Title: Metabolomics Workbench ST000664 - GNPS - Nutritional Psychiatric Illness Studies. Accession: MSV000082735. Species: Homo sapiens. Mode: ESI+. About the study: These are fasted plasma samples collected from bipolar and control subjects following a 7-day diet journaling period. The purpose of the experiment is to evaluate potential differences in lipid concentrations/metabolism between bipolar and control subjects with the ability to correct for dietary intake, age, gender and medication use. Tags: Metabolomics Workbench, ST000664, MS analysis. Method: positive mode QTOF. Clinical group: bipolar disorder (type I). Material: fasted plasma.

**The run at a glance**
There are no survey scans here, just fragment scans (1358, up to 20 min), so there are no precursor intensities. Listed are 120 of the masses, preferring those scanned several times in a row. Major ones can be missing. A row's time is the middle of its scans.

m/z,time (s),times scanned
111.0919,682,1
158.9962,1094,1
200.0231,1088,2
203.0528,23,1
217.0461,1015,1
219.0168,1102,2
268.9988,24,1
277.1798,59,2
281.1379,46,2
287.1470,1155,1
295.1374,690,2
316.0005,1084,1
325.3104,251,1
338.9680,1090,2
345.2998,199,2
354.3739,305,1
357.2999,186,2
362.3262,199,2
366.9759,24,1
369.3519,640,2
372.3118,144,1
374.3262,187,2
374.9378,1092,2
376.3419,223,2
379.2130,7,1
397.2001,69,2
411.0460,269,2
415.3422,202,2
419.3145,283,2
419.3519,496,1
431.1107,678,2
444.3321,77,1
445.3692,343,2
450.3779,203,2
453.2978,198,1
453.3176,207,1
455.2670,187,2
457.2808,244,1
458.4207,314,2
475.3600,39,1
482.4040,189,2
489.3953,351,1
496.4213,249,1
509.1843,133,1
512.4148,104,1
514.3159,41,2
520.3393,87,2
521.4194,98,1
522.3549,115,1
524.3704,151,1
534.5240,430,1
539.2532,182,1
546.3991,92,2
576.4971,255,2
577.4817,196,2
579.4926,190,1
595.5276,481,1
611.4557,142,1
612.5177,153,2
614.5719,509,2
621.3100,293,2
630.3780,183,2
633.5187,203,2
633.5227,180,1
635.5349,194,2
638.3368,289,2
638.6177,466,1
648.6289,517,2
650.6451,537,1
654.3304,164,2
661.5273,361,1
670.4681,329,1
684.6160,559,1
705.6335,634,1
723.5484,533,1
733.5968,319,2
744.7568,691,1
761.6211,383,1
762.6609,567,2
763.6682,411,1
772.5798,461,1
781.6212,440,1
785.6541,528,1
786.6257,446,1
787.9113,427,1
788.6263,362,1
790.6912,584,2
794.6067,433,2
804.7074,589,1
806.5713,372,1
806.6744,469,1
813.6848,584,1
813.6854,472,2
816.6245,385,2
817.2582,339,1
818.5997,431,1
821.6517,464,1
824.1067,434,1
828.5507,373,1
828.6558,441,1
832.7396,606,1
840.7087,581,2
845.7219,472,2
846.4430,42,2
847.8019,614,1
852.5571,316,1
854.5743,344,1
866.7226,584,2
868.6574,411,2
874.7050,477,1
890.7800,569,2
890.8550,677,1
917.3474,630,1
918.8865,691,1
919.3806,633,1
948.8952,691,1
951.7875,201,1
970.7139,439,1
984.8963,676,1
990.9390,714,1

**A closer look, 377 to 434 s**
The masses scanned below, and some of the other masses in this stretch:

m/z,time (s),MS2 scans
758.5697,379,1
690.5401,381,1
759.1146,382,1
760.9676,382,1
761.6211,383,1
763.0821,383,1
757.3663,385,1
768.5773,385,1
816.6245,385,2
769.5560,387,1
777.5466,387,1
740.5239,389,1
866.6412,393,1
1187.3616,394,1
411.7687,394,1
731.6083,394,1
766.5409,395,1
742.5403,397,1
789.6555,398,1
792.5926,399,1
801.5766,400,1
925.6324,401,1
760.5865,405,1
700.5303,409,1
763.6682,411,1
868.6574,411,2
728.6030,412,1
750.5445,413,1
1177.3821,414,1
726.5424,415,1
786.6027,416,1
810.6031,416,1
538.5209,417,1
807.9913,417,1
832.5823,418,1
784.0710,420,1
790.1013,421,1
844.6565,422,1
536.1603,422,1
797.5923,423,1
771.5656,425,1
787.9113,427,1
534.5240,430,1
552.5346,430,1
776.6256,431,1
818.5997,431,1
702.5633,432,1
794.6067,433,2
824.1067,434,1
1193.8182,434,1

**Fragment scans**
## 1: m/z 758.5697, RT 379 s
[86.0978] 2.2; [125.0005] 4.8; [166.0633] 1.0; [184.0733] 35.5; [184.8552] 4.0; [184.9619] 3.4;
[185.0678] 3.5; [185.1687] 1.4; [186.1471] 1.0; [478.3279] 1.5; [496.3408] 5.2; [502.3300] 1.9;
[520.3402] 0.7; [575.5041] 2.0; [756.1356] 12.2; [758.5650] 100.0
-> Lipid: PC 34:2 (C42H80NO8P, [M+H]+). Sum composition; the individual chains are not resolved.
Fragment ions: 125.0005 = C2H6O4P+ | 184.0733 = C5H15NO4P+ | 478.3279 = C24H49NO6P+ | 496.3408 = C24H51NO7P+ | 502.3300 = C26H49NO6P+ | 575.5041 = C37H67O4+ (C5H14NO4P lost) | 758.5650 = precursor

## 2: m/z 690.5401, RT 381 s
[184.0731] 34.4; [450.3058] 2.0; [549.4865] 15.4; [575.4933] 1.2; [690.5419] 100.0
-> ether phosphatidylcholine; PC O-30:1; C38H76NO7P; [M+H]+. Sum composition; the individual chains are not resolved.
Fragment ions: 184.0731 = C5H15NO4P+ | 549.4865 = C35H65O4+ | 690.5419 = precursor

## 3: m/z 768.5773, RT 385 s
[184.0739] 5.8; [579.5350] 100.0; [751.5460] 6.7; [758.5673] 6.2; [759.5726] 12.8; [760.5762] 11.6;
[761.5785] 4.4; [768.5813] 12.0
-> Lipid: PG 34:0 (C40H79O10P, [M+NH4]+). Only the total of carbons and double bonds is known.
Fragment ions: 579.5350 = C37H71O4+ | 751.5460 = C40H80O10P+ (NH3 lost) | 768.5813 = precursor

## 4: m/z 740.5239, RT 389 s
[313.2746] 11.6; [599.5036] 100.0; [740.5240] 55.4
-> The ion is C41H75NO8P+. (p = 1.00).
Fragment ions: 313.2746 = C19H37O3+ | 599.5036 = C39H67O4+ (C2H8NO4P lost) | 740.5240 = precursor

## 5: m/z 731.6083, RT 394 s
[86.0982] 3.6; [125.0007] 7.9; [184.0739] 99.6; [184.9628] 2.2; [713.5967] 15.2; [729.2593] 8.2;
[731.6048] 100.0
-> [M+H]+ of SM 36:1;O2, C41H83N2O6P (rule-based lipid annotation).
Fragment ions: 125.0007 = C2H6O4P+ | 184.0739 = C5H15NO4P+ | 713.5967 = C41H82N2O5P+ (H2O lost) | 731.6048 = precursor

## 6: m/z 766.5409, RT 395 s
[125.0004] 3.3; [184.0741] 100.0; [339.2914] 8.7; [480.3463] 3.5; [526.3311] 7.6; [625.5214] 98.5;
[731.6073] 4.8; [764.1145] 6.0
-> The ion is C43H77NO8P+. (p = 1.00). Likely class: Glycerophospholipids.
Fragment ions: 184.0741 = C5H15NO4P+ | 339.2914 = C21H39O3+ | 526.3311 = C28H49NO6P+ | 625.5214 = C41H69O4+ (C2H8NO4P lost)

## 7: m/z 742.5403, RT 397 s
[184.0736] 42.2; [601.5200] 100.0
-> The ion is C41H77NO8P+. (p = 0.98).
Fragment ions: 184.0736 = C5H15NO4P+ | 601.5200 = C39H69O4+ (C2H8NO4P lost)

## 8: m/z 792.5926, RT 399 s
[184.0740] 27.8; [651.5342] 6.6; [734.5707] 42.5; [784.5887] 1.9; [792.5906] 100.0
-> Lipid: PC O-38:6 (C46H82NO7P, [M+H]+). Only the total of carbons and double bonds is known.
Fragment ions: 184.0740 = C5H15NO4P+ | 792.5906 = precursor

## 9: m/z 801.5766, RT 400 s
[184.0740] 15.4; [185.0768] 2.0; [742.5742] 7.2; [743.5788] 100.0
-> Best ion formula, uncertain: C48H82O7P+. This ion alone may not settle the call. (p = 0.68)

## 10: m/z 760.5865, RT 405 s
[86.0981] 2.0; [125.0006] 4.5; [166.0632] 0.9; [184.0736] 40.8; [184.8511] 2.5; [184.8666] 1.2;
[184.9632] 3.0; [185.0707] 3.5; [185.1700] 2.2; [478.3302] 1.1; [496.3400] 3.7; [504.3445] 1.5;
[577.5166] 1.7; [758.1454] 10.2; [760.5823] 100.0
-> [M+H]+ of PC 34:1, C42H82NO8P (rule-based lipid annotation). Sum composition; the individual chains are not resolved.
Fragment ions: 125.0006 = C2H6O4P+ | 184.0736 = C5H15NO4P+ | 496.3400 = C24H51NO7P+ | 577.5166 = C37H69O4+ (C5H14NO4P lost) | 760.5823 = precursor

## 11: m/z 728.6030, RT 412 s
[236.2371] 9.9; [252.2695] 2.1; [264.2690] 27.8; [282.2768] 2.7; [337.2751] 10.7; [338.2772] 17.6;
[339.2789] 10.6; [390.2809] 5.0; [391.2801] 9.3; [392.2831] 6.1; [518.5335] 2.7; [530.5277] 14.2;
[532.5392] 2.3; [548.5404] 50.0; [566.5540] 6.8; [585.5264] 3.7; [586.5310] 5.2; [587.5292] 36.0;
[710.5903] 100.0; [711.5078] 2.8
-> Likely formula C42H81NO8 ([M+H]+, ion C42H82NO8+). (p = 0.95). Likely class: Sphingolipids.
Fragment ions: 236.2371 = C16H30N+ | 264.2690 = C18H34N+ | 337.2751 = C21H37O3+ | 390.2809 = C27H36NO+ | 392.2831 = C23H38NO4+ | 530.5277 = C36H68NO+ (C6H14O7 lost) | 548.5404 = C36H70NO2+ (C6H12O6 lost) | 566.5540 = C36H72NO3+ (C6H10O5 lost) | 587.5292 = C35H71O6+ (C7H11NO2 lost) | 710.5903 = C42H80NO7+ (H2O lost)

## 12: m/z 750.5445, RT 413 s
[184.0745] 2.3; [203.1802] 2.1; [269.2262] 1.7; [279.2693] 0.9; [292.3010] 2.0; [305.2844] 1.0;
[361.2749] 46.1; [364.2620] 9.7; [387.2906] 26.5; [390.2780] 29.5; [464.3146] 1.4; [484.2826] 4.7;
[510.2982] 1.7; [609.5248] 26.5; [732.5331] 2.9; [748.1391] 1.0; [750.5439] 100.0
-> Likely formula C43H76NO7P ([M+H]+, ion C43H77NO7P+). (p = 0.99).
Fragment ions: 184.0745 = C5H15NO4P+ | 203.1802 = C15H23+ | 292.3010 = C20H38N+ | 361.2749 = C23H37O3+ | 387.2906 = C25H39O3+ | 484.2826 = C25H43NO6P+ | 609.5248 = C41H69O3+ (C2H8NO4P lost) | 732.5331 = C43H75NO6P+ (H2O lost) | 750.5439 = precursor

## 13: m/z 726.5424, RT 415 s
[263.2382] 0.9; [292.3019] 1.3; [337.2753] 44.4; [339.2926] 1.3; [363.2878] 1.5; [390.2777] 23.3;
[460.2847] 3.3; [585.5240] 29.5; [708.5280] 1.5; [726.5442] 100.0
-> [M+H]+ of PE O-36:4, C41H76NO7P. (p = 0.99).
Fragment ions: 337.2753 = C21H37O3+ | 460.2847 = C23H43NO6P+ | 585.5240 = C39H69O3+ (C2H8NO4P lost) | 726.5442 = precursor

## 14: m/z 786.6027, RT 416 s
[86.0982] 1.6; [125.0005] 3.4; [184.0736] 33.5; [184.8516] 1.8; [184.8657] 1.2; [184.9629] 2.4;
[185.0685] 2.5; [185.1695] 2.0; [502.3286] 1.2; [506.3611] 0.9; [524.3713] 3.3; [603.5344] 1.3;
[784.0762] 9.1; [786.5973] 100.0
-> phosphatidylcholine; PC 36:2; C44H84NO8P; [M+H]+.
Fragment ions: 125.0005 = C2H6O4P+ | 184.0736 = C5H15NO4P+ | 524.3713 = C26H55NO7P+ | 603.5344 = C39H71O4+ (C5H14NO4P lost) | 786.5973 = precursor

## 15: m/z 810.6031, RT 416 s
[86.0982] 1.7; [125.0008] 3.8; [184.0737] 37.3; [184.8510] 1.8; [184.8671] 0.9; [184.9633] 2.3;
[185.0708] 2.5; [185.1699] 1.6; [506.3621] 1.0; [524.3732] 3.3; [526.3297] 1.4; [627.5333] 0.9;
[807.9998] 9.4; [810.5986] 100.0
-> PC 38:4, C46H84NO8P, [M+H]+; phosphatidylcholine by its class-specific fragments.
Fragment ions: 125.0008 = C2H6O4P+ | 184.0737 = C5H15NO4P+ | 524.3732 = C26H55NO7P+ | 810.5986 = precursor

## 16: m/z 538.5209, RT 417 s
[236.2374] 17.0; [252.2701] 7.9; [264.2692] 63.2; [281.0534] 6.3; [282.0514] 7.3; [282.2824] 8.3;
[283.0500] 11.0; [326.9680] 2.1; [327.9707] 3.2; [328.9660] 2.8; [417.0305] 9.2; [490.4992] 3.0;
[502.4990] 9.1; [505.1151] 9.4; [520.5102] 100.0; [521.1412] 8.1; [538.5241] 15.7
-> Fragments are those of a ceramide. Mass fits Cer 18:1;O2/16:0, C34H67NO3, as [M+H]+.
Fragment ions: 236.2374 = C16H30N+ | 252.2701 = C17H34N+ | 264.2692 = C18H34N+ | 502.4990 = C34H64NO+ (2 H2O lost) | 520.5102 = C34H66NO2+ (H2O lost) | 538.5241 = precursor

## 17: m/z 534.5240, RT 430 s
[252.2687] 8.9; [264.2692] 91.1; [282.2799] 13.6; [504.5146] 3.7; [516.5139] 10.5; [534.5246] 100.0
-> The ion is C35H68NO2+. (p = 1.00). Likely class: Sphingolipids.
Fragment ions: 252.2687 = C17H34N+ | 264.2692 = C18H34N+ | 282.2799 = C18H36NO+ | 504.5146 = C34H66NO+ (CH2O lost) | 516.5139 = C35H66NO+ (H2O lost) | 534.5246 = precursor

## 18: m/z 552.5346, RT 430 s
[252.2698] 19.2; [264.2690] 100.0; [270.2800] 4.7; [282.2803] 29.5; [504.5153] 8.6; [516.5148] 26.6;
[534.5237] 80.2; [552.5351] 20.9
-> Fragments are those of a ceramide. Mass fits Cer 18:1;O2/17:0, C35H69NO3, as [M+H]+.
Fragment ions: 252.2698 = C17H34N+ | 264.2690 = C18H34N+ | 270.2800 = C17H36NO+ | 282.2803 = C18H36NO+ | 504.5153 = C34H66NO+ (CH4O2 lost) | 516.5148 = C35H66NO+ (2 H2O lost) | 534.5237 = C35H68NO2+ (H2O lost) | 552.5351 = precursor

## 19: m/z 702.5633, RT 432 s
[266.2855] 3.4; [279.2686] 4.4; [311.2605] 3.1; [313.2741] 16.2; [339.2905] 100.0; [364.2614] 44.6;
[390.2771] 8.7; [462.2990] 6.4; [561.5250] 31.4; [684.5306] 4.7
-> Candidate ion formulas, none certain: C43H76NO6+ 0.27.

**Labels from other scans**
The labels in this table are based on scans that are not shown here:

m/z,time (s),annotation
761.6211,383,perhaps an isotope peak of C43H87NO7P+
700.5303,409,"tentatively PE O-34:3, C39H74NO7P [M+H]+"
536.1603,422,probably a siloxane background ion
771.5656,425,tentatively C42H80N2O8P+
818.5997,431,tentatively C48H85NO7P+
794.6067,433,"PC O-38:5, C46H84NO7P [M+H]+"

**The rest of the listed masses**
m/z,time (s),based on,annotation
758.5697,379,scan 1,"PC 34:2, C42H80NO8P [M+H]+"
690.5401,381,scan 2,"PC O-30:1, C38H76NO7P [M+H]+"
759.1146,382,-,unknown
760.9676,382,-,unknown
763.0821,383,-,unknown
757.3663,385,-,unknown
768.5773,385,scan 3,"PG 34:0 or its isomer BMP, C40H79O10P [M+NH4]+"
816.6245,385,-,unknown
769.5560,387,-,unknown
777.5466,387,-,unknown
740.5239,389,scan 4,C41H75NO8P+
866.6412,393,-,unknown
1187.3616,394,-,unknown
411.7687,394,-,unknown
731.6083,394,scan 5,"SM 36:1;O2, C41H83N2O6P [M+H]+"
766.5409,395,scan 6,C43H77NO8P+
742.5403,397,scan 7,C41H77NO8P+
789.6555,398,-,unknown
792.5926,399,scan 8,"PC O-38:6, C46H82NO7P [M+H]+"
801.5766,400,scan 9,tentatively C48H82O7P+
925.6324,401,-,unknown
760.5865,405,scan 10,"PC 34:1, C42H82NO8P [M+H]+"
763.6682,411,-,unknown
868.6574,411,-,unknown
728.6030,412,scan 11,probably C42H81NO8 [M+H]+
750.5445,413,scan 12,probably C43H76NO7P [M+H]+
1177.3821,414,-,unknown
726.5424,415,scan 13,"PE O-36:4, C41H76NO7P [M+H]+"
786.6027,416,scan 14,"PC 36:2, C44H84NO8P [M+H]+"
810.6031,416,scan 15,"PC 38:4, C46H84NO8P [M+H]+"
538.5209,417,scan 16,"Cer 18:1;O2/16:0, C34H67NO3 [M+H]+"
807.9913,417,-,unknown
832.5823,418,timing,probably [M+Na]+ of the molecule that gives 810.6031 (PC 38:4)
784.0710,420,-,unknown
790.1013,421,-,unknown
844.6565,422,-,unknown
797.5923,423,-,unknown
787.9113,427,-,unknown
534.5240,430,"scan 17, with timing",probably [M+H-H2O]+ of the molecule that gives 552.5346 (Cer 18:1;O2/17:0)
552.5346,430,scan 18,"Cer 18:1;O2/17:0, C35H69NO3 [M+H]+"
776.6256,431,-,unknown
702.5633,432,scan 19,unknown
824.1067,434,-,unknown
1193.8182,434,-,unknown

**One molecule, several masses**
- At 416 s, 2 masses probably come from one molecule, PC 38:4 (C46H84NO8P): 810.6031 [M+H]+ and 832.5823 [M+Na]+.
- At 430 s, 2 masses probably come from one molecule, Cer 18:1;O2/17:0 (C35H69NO3): 552.5346 [M+H]+ and 534.5240 [M+H-H2O]+.